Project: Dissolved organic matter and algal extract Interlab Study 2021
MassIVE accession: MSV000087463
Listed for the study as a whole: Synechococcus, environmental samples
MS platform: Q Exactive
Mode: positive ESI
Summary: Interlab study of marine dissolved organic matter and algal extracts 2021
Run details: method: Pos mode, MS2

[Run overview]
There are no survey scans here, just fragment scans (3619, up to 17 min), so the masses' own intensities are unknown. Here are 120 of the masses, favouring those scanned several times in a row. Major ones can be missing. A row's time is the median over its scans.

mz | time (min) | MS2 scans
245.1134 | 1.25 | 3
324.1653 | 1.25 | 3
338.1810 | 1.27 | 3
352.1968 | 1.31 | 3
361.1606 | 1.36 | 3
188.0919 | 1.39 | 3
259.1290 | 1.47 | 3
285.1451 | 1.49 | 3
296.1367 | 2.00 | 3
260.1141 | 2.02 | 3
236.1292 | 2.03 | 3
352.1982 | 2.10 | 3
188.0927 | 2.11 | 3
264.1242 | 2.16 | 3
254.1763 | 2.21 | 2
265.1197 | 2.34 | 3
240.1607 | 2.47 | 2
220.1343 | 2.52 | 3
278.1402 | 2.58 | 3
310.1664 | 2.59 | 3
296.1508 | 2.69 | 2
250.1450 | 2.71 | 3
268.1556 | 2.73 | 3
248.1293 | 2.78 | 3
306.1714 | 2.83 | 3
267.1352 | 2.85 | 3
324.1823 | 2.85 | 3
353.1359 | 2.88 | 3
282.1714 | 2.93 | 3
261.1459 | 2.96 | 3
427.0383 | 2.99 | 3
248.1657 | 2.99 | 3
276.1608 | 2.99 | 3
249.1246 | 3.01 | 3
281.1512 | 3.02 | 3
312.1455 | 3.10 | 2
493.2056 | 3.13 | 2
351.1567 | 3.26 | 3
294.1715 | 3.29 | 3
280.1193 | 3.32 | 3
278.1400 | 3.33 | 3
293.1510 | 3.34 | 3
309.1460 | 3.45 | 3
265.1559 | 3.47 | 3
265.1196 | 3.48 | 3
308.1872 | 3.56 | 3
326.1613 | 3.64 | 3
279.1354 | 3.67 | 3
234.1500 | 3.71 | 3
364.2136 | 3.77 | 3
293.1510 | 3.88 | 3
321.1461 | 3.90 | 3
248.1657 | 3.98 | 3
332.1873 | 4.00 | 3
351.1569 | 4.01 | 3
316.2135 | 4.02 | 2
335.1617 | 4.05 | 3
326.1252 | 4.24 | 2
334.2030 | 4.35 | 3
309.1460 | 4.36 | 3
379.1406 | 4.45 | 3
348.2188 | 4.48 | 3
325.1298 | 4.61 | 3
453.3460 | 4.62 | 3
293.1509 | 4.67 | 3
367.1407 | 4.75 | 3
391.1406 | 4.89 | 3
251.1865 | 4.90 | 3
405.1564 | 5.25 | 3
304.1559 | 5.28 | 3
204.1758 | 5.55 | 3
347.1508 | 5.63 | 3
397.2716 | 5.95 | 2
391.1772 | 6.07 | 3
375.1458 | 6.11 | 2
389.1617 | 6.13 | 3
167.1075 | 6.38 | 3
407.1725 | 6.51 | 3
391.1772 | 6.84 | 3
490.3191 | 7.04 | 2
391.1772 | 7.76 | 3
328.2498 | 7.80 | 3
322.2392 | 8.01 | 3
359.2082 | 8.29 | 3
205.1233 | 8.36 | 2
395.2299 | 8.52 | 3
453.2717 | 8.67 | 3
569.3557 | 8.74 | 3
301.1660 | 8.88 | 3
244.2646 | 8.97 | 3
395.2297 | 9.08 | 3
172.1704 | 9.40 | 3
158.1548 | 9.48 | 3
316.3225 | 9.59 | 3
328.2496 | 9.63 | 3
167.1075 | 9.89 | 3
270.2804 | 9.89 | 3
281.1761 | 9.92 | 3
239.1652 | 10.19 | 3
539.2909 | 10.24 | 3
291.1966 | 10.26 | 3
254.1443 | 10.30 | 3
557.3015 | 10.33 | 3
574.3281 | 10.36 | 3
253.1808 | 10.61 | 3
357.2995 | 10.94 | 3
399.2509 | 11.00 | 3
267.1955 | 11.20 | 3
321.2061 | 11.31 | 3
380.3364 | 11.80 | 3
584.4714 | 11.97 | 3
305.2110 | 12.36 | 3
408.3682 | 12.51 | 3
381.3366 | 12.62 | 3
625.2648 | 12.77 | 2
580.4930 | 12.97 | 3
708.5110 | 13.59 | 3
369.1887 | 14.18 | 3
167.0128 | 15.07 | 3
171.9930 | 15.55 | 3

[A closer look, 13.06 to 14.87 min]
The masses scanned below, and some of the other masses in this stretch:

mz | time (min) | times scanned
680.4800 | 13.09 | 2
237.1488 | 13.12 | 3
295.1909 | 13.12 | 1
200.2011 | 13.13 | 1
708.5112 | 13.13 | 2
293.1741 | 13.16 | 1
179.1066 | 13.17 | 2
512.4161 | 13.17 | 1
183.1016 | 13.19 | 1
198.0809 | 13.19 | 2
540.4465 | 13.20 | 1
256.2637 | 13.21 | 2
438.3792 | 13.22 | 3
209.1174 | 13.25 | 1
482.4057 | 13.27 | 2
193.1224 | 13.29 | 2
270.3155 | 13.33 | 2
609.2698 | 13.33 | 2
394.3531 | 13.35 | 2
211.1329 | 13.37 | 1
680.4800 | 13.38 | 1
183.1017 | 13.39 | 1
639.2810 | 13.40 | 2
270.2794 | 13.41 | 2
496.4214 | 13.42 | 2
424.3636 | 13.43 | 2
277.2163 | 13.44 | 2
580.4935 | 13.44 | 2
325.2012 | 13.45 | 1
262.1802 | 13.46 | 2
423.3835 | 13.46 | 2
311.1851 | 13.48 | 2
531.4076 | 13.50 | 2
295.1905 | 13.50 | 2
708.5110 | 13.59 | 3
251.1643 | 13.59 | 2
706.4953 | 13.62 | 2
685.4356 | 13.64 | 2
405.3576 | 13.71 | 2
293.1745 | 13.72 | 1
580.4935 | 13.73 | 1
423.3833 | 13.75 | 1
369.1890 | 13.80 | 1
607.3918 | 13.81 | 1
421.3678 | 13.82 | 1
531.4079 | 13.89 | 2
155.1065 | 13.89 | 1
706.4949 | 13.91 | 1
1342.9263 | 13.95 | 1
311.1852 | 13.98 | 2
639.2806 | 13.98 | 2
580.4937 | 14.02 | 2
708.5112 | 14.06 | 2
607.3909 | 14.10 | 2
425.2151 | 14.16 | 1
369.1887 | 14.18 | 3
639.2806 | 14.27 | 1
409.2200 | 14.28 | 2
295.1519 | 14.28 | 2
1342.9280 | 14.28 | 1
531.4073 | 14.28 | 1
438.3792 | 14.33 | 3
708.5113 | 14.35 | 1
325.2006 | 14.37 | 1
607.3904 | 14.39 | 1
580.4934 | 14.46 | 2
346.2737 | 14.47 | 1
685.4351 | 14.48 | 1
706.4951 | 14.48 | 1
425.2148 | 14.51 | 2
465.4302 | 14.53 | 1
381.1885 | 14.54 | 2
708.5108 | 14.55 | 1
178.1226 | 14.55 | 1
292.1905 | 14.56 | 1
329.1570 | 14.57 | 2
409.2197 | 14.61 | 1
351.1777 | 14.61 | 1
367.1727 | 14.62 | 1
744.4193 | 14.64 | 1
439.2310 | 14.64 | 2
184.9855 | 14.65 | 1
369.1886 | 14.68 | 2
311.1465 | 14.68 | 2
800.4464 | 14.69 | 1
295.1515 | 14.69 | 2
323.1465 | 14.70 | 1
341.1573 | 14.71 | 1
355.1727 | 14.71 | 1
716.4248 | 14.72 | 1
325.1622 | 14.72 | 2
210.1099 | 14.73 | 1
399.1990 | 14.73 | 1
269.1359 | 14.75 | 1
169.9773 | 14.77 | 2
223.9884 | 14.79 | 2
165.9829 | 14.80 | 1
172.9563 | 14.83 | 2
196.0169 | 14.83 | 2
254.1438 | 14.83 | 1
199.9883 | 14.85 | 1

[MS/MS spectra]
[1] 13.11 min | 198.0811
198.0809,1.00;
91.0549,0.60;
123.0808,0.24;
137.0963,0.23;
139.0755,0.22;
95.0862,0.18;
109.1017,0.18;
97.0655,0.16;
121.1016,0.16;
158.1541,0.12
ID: Likely formula C7H11N5S ([M+H]+, ion C7H12N5S+). (p = 0.83). Likely class: Triazines. This scan alone may not settle the call.
Possible structures for C7H11N5S [M+H]+ (probability): 2-N-cyclopropyl-6-methylsulfanyl-1,3,5-triazine-2,4-diamine, CSc1nc(N)nc(NC2CC2)n1 (0.10); 6-methylsulfanyl-2-N-prop-2-enyl-1,3,5-triazine-2,4-diamine, C=CCNc1nc(N)nc(SC)n1 (0.08); not listed (0.82)
Peak assignments: 198.0809 = C7H12N5S+ (precursor); 137.0963 = C7H11N3+•

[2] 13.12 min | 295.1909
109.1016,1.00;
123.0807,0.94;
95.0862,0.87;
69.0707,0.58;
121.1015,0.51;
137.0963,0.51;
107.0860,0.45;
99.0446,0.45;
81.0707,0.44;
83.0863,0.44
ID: Likely formula C17H26O4 ([M+H]+, ion C17H27O4+). (p = 0.88).
Peak assignments: 137.0963 = C9H13O+ (C8H14O3 lost); 109.1016 = C8H13+ (C9H14O4 lost); 107.0860 = C8H11+ (C9H16O4 lost); 99.0446 = C5H7O2+ (C12H20O2 lost); 95.0862 = C7H11+; 83.0863 = C6H11+; 81.0707 = C6H9+; 69.0707 = C5H9+

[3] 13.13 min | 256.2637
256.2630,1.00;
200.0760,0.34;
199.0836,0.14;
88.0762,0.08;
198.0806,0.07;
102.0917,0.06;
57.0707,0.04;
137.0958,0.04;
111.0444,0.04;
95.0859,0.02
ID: Low-mass fragments fit 88.0762 C4H10NO+, 57.0707 C4H9+. No formula scored well. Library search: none.

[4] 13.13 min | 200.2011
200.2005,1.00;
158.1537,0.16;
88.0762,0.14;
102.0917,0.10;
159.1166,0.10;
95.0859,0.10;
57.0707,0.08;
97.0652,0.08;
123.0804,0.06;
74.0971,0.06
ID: Losses from the precursor: C3H6 to 158.1537. Low-mass fragments fit 88.0762 C4H10NO+, 74.0971 C4H12N+, 57.0707 C4H9+. No formula scored well. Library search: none.

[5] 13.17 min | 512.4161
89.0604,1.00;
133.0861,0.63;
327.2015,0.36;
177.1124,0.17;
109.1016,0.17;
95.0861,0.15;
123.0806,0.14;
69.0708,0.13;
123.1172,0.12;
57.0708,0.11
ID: Likely formula C26H54O8 ([M+NH4]+, ion C26H58NO8+). (p = 0.89). Likely class: Organooxygen compounds. This scan alone may not settle the call.
Possible structures for C26H54O8 [M+NH4]+ (probability): Dodecylheptaglycol, CCCCCCCCCCCCOCCOCCOCCOCCOCCOCCOCCO (0.34); CCCCCCCC(CCCC)OCCOCCOCCOCCOCCOCCOCCO (0.03); not listed (0.63)
Peak assignments: 177.1124 = C8H17O4+; 123.1172 = C9H15+; 109.1016 = C8H13+; 95.0861 = C7H11+; 89.0604 = C4H9O2+; 69.0708 = C5H9+; 57.0708 = C4H9+

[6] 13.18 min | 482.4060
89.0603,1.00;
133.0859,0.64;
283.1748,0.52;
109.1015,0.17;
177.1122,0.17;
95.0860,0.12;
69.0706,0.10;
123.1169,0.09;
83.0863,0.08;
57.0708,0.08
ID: Likely formula C25H52O7 ([M+NH4]+, ion C25H56NO7+). (p = 0.85).
Possible structures for C25H52O7 [M+NH4]+ (probability): CCCCCCCCCCCCCOCCOCCOCCOCCOCCOCCO (0.13); CCCCCCCCCCCC(C)OCCOCCOCCOCCOCCOCCO (in silico) (0.07); not listed (0.80)
Peak assignments: 123.1169 = C9H15+; 109.1015 = C8H13+; 95.0860 = C7H11+; 83.0863 = C6H11+; 69.0706 = C5H9+; 57.0708 = C4H9+

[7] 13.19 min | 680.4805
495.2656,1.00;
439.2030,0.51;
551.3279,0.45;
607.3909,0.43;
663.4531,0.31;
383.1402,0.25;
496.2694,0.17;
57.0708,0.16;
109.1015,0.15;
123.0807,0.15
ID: Losses from the precursor: NH3 to 663.4531. Tentative formulas, best first: C35H70NO9S+, score 0.52. The first would be C35H66O9S as [M+NH4]+. If C35H70NO9S+: fragment formulas: 663.4531 C35H67O9S+, 607.3909 C31H59O9S+, 551.3279 C27H51O9S+, 495.2656 C23H43O9S+, 439.2030 C19H35O9S+, 383.1402 C15H27O9S+, 109.1015 C8H13+, 57.0708 C4H9+. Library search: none.

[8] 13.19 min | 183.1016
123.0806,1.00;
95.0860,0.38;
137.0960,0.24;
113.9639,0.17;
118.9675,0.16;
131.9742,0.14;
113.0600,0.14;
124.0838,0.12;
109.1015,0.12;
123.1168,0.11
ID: Likely formula C10H14O3 ([M+H]+, ion C10H15O3+). (p = 0.85).
Peak assignments: 137.0960 = C9H13O+ (CH2O2 lost); 113.0600 = C6H9O2+ (C4H6O lost); 109.1015 = C8H13+ (C2H2O3 lost); 95.0860 = C7H11+ (C3H4O3 lost)

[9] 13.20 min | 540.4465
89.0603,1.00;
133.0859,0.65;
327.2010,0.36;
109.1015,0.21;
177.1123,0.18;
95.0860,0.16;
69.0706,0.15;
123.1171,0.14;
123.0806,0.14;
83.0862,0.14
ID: Low-mass fragments fit 123.1171 C9H15+, 109.1015 C8H13+, 95.0860 C7H11+, 89.0603 C4H9O2+, 83.0862 C6H11+, 69.0706 C5H9+. No formula scored well. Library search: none.

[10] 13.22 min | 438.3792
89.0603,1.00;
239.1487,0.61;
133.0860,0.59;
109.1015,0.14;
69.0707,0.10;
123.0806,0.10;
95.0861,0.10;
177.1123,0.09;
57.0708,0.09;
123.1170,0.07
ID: Likely formula C23H48O6 ([M+NH4]+, ion C23H52NO6+). (p = 0.86). Likely class: Organooxygen compounds. This scan alone may not settle the call.
Possible structures for C23H48O6 [M+NH4]+ (probability): 2-[2-[2-[2-(2-tridecoxyethoxy)ethoxy]ethoxy]ethoxy]ethanol, CCCCCCCCCCCCCOCCOCCOCCOCCOCCO (0.17); CCCCCCCCCCCC(C)OCCOCCOCCOCCOCCO (in silico) (0.04); not listed (0.79)
Peak assignments: 123.1170 = C9H15+; 109.1015 = C8H13+; 95.0861 = C7H11+; 69.0707 = C5H9+; 57.0708 = C4H9+

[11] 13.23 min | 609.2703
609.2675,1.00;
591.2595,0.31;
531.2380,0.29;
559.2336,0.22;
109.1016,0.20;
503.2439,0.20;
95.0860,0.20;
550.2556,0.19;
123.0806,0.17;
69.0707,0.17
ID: Best ion formula, uncertain: C32H42NaO10+. (p = 0.54).
Peak assignments: 609.2675 = C32H42NaO10+ (precursor); 591.2595 = C32H40NaO9+ (H2O lost); 550.2556 = C30H39NaO8+•; 531.2380 = C30H36NaO7+ (C2H6O3 lost); 109.1016 = C8H13+; 95.0860 = C7H11+; 69.0707 = C5H9+

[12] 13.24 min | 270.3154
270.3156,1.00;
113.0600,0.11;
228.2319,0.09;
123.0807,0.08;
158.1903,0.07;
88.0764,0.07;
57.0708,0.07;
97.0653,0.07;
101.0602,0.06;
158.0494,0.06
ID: Low-mass fragments fit 57.0708 C4H9+. No formula scored well. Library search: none.

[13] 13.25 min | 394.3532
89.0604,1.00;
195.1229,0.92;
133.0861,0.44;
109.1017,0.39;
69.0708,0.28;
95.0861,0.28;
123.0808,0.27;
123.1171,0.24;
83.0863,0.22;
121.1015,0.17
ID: Likely formula C21H44O5 ([M+NH4]+, ion C21H48NO5+). This scan alone may not settle the call. (p = 0.85).
Possible structures for C21H44O5 [M+NH4]+ (probability): 2-[2-[2-(2-tridecoxyethoxy)ethoxy]ethoxy]ethanol, CCCCCCCCCCCCCOCCOCCOCCOCCO (0.10); 2-[2-[2-(2-tridecan-7-yloxyethoxy)ethoxy]ethoxy]ethanol, CCCCCCC(CCCCCC)OCCOCCOCCOCCO (0.05); CCCCCCCCCCCC(C)OCCOCCOCCOCCO (in silico) (0.04); not listed (0.81)
Peak assignments: 195.1229 = C8H19O5+ (C13H29N lost); 123.1171 = C9H15+; 109.1017 = C8H13+; 95.0861 = C7H11+; 83.0863 = C6H11+; 69.0708 = C5H9+

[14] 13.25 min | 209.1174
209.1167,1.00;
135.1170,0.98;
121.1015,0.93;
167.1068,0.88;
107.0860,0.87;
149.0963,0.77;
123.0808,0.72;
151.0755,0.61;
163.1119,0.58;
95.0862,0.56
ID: Losses from the precursor: C2H2O to 167.1068, CH2O2 to 163.1119, C2H4O2 to 149.0963, C2H2O3 to 135.1170. Low-mass fragments fit 135.1170 C10H15+, 107.0860 C8H11+, 95.0862 C7H11+. No formula scored well. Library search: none.

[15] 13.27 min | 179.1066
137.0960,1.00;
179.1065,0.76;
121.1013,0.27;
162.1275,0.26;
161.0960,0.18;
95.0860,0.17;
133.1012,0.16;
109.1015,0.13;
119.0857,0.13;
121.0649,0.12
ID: Likely formula C11H14O2 ([M+H]+, ion C11H15O2+). (p = 0.82). Likely class: Organooxygen compounds.
Possible structures for C11H14O2 [M+H]+ (probability): 3-acetyl-2,4,4-trimethylcyclohexa-2,5-dien-1-one, CC(=O)C1=C(C)C(=O)C=CC1(C)C (0.16); 2,6-dimethyl-6-(2-oxopropyl)cyclohexa-2,4-dien-1-one, CC(=O)CC1(C)C=CC=C(C)C1=O (0.10); 5-acetyl-4,6,6-trimethylcyclohexa-2,4-dien-1-one, CC(=O)C1=C(C)C=CC(=O)C1(C)C (0.07); not listed (0.67)
Peak assignments: 179.1065 = C11H15O2+ (precursor); 137.0960 = C9H13O+ (C2H2O lost); 121.0649 = C8H9O+ (C3H6O lost); 119.0857 = C9H11+ (C2H4O2 lost); 109.1015 = C8H13+ (C3H2O2 lost); 95.0860 = C7H11+ (C4H4O2 lost)

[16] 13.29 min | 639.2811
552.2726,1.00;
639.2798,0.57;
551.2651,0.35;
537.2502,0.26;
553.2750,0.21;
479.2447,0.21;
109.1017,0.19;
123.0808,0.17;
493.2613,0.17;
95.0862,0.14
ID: Low-mass fragments fit 109.1017 C8H13+, 95.0862 C7H11+. Tentative formulas, best first: C35H43O11+, score 0.34. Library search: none.

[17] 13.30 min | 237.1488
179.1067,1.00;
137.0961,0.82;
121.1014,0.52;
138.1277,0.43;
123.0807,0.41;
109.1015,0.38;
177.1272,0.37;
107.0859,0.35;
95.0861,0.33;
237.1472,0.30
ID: Likely formula C14H20O3 ([M+H]+, ion C14H21O3+). (p = 0.92).
Peak assignments: 237.1472 = C14H21O3+ (precursor); 137.0961 = C9H13O+ (C5H8O2 lost); 109.1015 = C8H13+ (C6H8O3 lost); 107.0859 = C8H11+ (C6H10O3 lost); 95.0861 = C7H11+ (C7H10O3 lost)

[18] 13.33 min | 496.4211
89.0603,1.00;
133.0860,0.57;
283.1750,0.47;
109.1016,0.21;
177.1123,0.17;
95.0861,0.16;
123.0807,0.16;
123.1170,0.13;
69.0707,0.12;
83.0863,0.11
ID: Best ion formula, uncertain: C26H58NO7+. (p = 0.67).
Possible structures for C26H54O7 [M+NH4]+ (probability): 3,6,9,12,15,18-Hexaoxadotriacontan-1-ol, CCCCCCCCCCCCCCOCCOCCOCCOCCOCCOCCO (0.41); not listed (0.59)
Peak assignments: 123.1170 = C9H15+; 109.1016 = C8H13+; 95.0861 = C7H11+; 83.0863 = C6H11+; 69.0707 = C5H9+

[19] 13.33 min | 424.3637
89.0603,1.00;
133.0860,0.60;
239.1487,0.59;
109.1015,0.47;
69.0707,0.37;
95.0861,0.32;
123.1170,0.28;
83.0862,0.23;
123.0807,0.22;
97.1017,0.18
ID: Low-mass fragments fit 123.1170 C9H15+, 109.1015 C8H13+, 97.1017 C7H13+, 95.0861 C7H11+, 89.0603 C4H9O2+, 83.0862 C6H11+, 69.0707 C5H9+. No formula scored well. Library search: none.

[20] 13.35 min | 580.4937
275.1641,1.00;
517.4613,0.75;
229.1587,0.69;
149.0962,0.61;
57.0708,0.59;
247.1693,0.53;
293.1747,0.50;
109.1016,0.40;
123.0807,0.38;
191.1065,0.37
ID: Likely formula C35H62O5 ([M+NH4]+, ion C35H66NO5+). (p = 0.88).
Peak assignments: 149.0962 = C10H13O+; 109.1016 = C8H13+; 57.0708 = C4H9+

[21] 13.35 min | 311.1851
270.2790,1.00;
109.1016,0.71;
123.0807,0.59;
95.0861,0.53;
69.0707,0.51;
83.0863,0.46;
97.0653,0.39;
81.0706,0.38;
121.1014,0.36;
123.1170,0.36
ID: Low-mass fragments fit 123.1170 C9H15+, 109.1016 C8H13+, 95.0861 C7H11+, 83.0863 C6H11+, 81.0706 C6H9+, 69.0707 C5H9+. No formula scored well. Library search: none.

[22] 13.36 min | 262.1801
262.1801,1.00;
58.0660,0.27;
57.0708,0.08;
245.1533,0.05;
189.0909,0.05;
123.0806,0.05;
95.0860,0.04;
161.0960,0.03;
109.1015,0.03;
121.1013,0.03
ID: Best ion formula, uncertain: C16H24NO2+. This scan alone may not settle the call. (p = 0.85).
Peak assignments: 262.1801 = C16H24NO2+ (precursor); 109.1015 = C8H13+ (C8H11NO2 lost); 95.0860 = C7H11+ (C9H13NO2 lost); 58.0660 = C3H8N+; 57.0708 = C4H9+

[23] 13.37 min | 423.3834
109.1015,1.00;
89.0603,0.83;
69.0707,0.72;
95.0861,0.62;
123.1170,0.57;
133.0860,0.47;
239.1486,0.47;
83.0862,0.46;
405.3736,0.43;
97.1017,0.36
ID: Likely formula C27H50O3 ([M+H]+, ion C27H51O3+). (p = 0.90).
Peak assignments: 405.3736 = C27H49O2+ (H2O lost); 123.1170 = C9H15+; 109.1015 = C8H13+; 97.1017 = C7H13+; 95.0861 = C7H11+; 83.0862 = C6H11+; 69.0707 = C5H9+

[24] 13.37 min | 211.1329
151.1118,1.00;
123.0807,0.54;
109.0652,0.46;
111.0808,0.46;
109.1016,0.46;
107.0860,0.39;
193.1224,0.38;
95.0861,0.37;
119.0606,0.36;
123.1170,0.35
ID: Best ion formula, uncertain: C12H19O3+. (p = 0.86).
Peak assignments: 151.1118 = C10H15O+ (C2H4O2 lost); 123.1170 = C9H15+ (C3H4O3 lost); 111.0808 = C7H11O+ (C5H8O2 lost); 109.1016 = C8H13+ (C4H6O3 lost); 109.0652 = C7H9O+ (C5H10O2 lost); 107.0860 = C8H11+ (C4H8O3 lost); 95.0861 = C7H11+ (C5H8O3 lost)

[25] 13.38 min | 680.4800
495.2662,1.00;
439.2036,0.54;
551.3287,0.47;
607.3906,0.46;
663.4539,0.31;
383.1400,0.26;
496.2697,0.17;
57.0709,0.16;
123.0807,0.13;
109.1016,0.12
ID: Best ion formula, uncertain: C42H67NO4P+. This ion alone may not settle the call.

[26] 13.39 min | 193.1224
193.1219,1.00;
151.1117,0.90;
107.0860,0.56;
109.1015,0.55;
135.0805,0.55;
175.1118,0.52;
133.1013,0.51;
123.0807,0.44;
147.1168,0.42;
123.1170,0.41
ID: Losses from the precursor: H2O to 175.1118, C2H2O to 151.1117, CH2O2 to 147.1168. Low-mass fragments fit 123.1170 C9H15+, 109.1015 C8H13+, 107.0860 C8H11+. No formula scored well. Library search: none.

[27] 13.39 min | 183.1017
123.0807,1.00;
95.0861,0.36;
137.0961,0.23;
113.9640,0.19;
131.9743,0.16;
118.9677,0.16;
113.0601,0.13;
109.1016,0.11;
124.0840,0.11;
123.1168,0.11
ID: Likely formula C10H14O3 ([M+H]+, ion C10H15O3+). (p = 0.84).
Peak assignments: 137.0961 = C9H13O+ (CH2O2 lost); 113.0601 = C6H9O2+ (C4H6O lost); 109.1016 = C8H13+ (C2H2O3 lost); 95.0861 = C7H11+ (C3H4O3 lost)

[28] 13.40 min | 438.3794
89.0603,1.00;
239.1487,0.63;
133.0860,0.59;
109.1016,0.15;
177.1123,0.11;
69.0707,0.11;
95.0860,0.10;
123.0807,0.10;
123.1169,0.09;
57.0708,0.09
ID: Likely formula C23H48O6 ([M+NH4]+, ion C23H52NO6+). (p = 0.90).
Peak assignments: 123.1169 = C9H15+; 109.1016 = C8H13+; 95.0860 = C7H11+; 69.0707 = C5H9+; 57.0708 = C4H9+

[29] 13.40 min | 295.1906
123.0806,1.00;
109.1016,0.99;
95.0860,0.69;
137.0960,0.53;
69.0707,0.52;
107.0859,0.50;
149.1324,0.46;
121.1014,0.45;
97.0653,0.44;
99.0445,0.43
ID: Likely formula C17H26O4 ([M+H]+, ion C17H27O4+). (p = 0.87).
Peak assignments: 137.0960 = C9H13O+ (C8H14O3 lost); 109.1016 = C8H13+ (C9H14O4 lost); 107.0859 = C8H11+ (C9H16O4 lost); 99.0445 = C5H7O2+ (C12H20O2 lost); 97.0653 = C6H9O+ (C11H18O3 lost); 95.0860 = C7H11+; 69.0707 = C5H9+

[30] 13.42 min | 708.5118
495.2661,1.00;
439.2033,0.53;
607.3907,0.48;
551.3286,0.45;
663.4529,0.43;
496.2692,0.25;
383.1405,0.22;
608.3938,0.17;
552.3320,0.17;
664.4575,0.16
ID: Losses from the precursor: C2H7N to 663.4529. No formula scored well. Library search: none.

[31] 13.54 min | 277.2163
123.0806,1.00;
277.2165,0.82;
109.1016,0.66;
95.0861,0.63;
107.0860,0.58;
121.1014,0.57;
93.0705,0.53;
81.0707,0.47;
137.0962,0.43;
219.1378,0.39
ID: The ion is C18H29O2+. (p = 1.00).
Peak assignments: 277.2165 = C18H29O2+ (precursor); 137.0962 = C9H13O+ (C9H16O lost); 109.1016 = C8H13+ (C10H16O2 lost); 107.0860 = C8H11+ (C10H18O2 lost); 95.0861 = C7H11+ (C11H18O2 lost); 93.0705 = C7H9+ (C11H20O2 lost); 81.0707 = C6H9+ (C12H20O2 lost)

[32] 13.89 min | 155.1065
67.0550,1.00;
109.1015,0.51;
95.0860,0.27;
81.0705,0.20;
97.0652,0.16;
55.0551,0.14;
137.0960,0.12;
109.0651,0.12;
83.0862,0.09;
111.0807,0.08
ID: The ion is C9H15O2+. (p = 1.00).
Peak assignments: 137.0960 = C9H13O+ (H2O lost); 111.0807 = C7H11O+ (C2H4O lost); 109.1015 = C8H13+ (CH2O2 lost); 109.0651 = C7H9O+ (C2H6O lost); 97.0652 = C6H9O+ (C3H6O lost); 95.0860 = C7H11+ (C2H4O2 lost); 83.0862 = C6H11+ (C3H4O2 lost); 81.0705 = C6H9+ (C3H6O2 lost); 67.0550 = C5H7+ (C4H8O2 lost); 55.0551 = C4H7+ (C5H8O2 lost)

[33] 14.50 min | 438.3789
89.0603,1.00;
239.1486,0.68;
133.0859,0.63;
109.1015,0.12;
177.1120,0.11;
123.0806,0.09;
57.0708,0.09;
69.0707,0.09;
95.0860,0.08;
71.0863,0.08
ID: Likely formula C23H48O6 ([M+NH4]+, ion C23H52NO6+). (p = 0.91). Likely class: Organooxygen compounds.
Peak assignments: 109.1015 = C8H13+; 95.0860 = C7H11+; 71.0863 = C5H11+; 69.0707 = C5H9+; 57.0708 = C4H9+

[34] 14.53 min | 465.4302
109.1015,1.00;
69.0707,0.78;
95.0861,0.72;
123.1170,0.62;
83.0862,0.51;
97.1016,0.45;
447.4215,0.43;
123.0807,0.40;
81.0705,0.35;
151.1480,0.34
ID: The ion is C30H57O3+. (p = 0.97).
Peak assignments: 447.4215 = C30H55O2+ (H2O lost); 123.1170 = C9H15+; 109.1015 = C8H13+; 97.1016 = C7H13+; 95.0861 = C7H11+; 83.0862 = C6H11+; 81.0705 = C6H9+; 69.0707 = C5H9+

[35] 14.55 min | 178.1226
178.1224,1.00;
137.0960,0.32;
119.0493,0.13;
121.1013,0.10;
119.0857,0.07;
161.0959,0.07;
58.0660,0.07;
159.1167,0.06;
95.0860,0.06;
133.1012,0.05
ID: The ion is C11H16NO+. (p = 0.98).
Peak assignments: 178.1224 = C11H16NO+ (precursor); 137.0960 = C9H13O+ (C2H3N lost); 119.0857 = C9H11+ (C2H5NO lost); 119.0493 = C8H7O+ (C3H9N lost); 95.0860 = C7H11+ (C4H5NO lost); 58.0660 = C3H8N+ (C8H8O lost)

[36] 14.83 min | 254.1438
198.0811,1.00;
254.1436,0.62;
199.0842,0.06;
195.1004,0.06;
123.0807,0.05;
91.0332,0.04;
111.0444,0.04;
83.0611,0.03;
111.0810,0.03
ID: C11H19N5S, [M+H]+: Irgarol or an isomer (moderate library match). CSc1nc(NC2CC2)nc(NC(C)(C)C)n1.
Peak assignments: 254.1436 = C11H20N5S+ (precursor); 198.0811 = C7H12N5S+ (C4H8 lost); 91.0332 = C2H7N2S+ (C9H13N3 lost); 83.0611 = C4H7N2+ (C7H13N3S lost)

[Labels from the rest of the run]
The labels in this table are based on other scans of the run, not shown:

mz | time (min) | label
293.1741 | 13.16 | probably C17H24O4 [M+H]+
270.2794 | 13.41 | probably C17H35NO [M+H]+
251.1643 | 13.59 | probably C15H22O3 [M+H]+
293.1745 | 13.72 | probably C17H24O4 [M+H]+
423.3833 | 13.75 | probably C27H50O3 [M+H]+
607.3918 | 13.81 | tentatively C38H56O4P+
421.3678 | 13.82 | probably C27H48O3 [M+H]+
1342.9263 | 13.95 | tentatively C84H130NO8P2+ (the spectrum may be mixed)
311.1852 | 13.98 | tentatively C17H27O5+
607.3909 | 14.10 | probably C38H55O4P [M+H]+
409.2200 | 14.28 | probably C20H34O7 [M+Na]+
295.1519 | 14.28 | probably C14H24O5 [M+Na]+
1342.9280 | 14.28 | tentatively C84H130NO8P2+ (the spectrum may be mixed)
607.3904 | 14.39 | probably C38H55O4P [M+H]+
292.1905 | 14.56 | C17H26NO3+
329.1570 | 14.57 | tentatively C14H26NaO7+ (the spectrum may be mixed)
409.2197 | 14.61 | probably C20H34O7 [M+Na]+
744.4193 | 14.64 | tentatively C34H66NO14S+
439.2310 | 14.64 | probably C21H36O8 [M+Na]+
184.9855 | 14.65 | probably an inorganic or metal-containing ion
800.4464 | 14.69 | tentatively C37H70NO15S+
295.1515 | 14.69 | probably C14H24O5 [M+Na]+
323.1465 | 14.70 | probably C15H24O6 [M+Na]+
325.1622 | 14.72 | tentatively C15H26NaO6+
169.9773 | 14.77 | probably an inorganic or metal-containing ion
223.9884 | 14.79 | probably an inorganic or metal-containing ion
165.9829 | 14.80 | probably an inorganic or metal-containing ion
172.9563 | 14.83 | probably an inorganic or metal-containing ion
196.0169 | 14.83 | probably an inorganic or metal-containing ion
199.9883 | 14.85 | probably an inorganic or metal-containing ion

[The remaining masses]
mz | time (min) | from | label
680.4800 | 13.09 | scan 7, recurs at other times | unknown (perhaps background, or a peak's tail)
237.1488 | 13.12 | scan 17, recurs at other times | probably C14H20O3 [M+H]+ (perhaps background, or a peak's tail)
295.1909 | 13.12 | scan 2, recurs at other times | probably C17H26O4 [M+H]+ (perhaps background, or a peak's tail)
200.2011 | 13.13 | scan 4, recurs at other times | unknown (perhaps background, or a peak's tail)
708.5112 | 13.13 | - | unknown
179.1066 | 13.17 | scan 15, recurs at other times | probably C11H14O2 [M+H]+ (perhaps background, or a peak's tail)
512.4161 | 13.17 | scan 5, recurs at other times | probably C26H54O8 [M+NH4]+ (perhaps background, or a peak's tail)
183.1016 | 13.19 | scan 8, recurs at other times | probably C10H14O3 [M+H]+ (perhaps background, or a peak's tail)
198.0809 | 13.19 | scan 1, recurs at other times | probably C7H11N5S [M+H]+ (perhaps background, or a peak's tail)
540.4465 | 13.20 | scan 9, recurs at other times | unknown (perhaps background, or a peak's tail)
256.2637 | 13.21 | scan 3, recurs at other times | unknown (perhaps background, or a peak's tail)
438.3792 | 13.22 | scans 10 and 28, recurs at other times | probably C23H48O6 [M+NH4]+ (perhaps background, or a peak's tail)
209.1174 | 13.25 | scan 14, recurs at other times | unknown (perhaps background, or a peak's tail)
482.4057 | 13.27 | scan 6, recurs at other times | probably C25H52O7 [M+NH4]+ (perhaps background, or a peak's tail)
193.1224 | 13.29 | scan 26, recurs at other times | unknown (perhaps background, or a peak's tail)
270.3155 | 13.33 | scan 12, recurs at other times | unknown (perhaps background, or a peak's tail)
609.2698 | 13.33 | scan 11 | tentatively C32H42NaO10+
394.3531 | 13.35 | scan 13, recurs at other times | probably C21H44O5 [M+NH4]+ (perhaps background, or a peak's tail)
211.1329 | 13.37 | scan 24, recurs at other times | tentatively C12H19O3+ (perhaps background, or a peak's tail)
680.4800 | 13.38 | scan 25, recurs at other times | tentatively C42H67NO4P+ (perhaps background, or a peak's tail)
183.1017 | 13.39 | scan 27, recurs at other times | probably C10H14O3 [M+H]+ (perhaps background, or a peak's tail)
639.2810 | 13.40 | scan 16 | unknown
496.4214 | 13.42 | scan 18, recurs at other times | tentatively C26H58NO7+ (perhaps background, or a peak's tail)
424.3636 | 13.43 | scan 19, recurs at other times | unknown (perhaps background, or a peak's tail)
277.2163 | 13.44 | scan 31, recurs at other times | C18H29O2+ (perhaps background, or a peak's tail)
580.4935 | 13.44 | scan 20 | probably C35H62O5 [M+NH4]+
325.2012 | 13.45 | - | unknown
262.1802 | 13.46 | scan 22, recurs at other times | tentatively C16H24NO2+ (perhaps background, or a peak's tail)
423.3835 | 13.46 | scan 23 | probably C27H50O3 [M+H]+
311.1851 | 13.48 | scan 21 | unknown
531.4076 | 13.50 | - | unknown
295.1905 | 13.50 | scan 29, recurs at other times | probably C17H26O4 [M+H]+ (perhaps background, or a peak's tail)
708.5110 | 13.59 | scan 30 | unknown
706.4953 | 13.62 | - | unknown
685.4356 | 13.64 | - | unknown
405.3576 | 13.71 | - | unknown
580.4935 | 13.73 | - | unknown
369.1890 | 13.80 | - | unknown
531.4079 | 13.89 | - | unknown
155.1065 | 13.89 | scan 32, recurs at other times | C9H15O2+ (perhaps background, or a peak's tail)
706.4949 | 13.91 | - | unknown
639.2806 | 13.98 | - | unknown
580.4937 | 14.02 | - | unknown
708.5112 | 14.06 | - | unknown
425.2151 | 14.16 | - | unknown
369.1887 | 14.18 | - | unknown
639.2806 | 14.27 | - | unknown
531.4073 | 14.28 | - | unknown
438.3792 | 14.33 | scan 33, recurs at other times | probably C23H48O6 [M+NH4]+ (perhaps background, or a peak's tail)
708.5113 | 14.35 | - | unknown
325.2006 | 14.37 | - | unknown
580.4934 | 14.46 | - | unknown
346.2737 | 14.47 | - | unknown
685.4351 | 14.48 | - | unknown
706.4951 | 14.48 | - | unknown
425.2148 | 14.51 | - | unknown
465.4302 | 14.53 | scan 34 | C30H57O3+
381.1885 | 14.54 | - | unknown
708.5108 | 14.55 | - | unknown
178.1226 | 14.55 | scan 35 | C11H16NO+
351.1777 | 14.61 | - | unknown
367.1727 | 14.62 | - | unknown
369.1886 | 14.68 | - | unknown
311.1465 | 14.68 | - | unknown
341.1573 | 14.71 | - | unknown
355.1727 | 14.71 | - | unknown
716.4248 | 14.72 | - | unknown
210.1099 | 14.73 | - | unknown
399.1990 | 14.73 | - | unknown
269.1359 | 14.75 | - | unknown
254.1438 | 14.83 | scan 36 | tentatively Irgarol or an isomer, C11H19N5S [M+H]+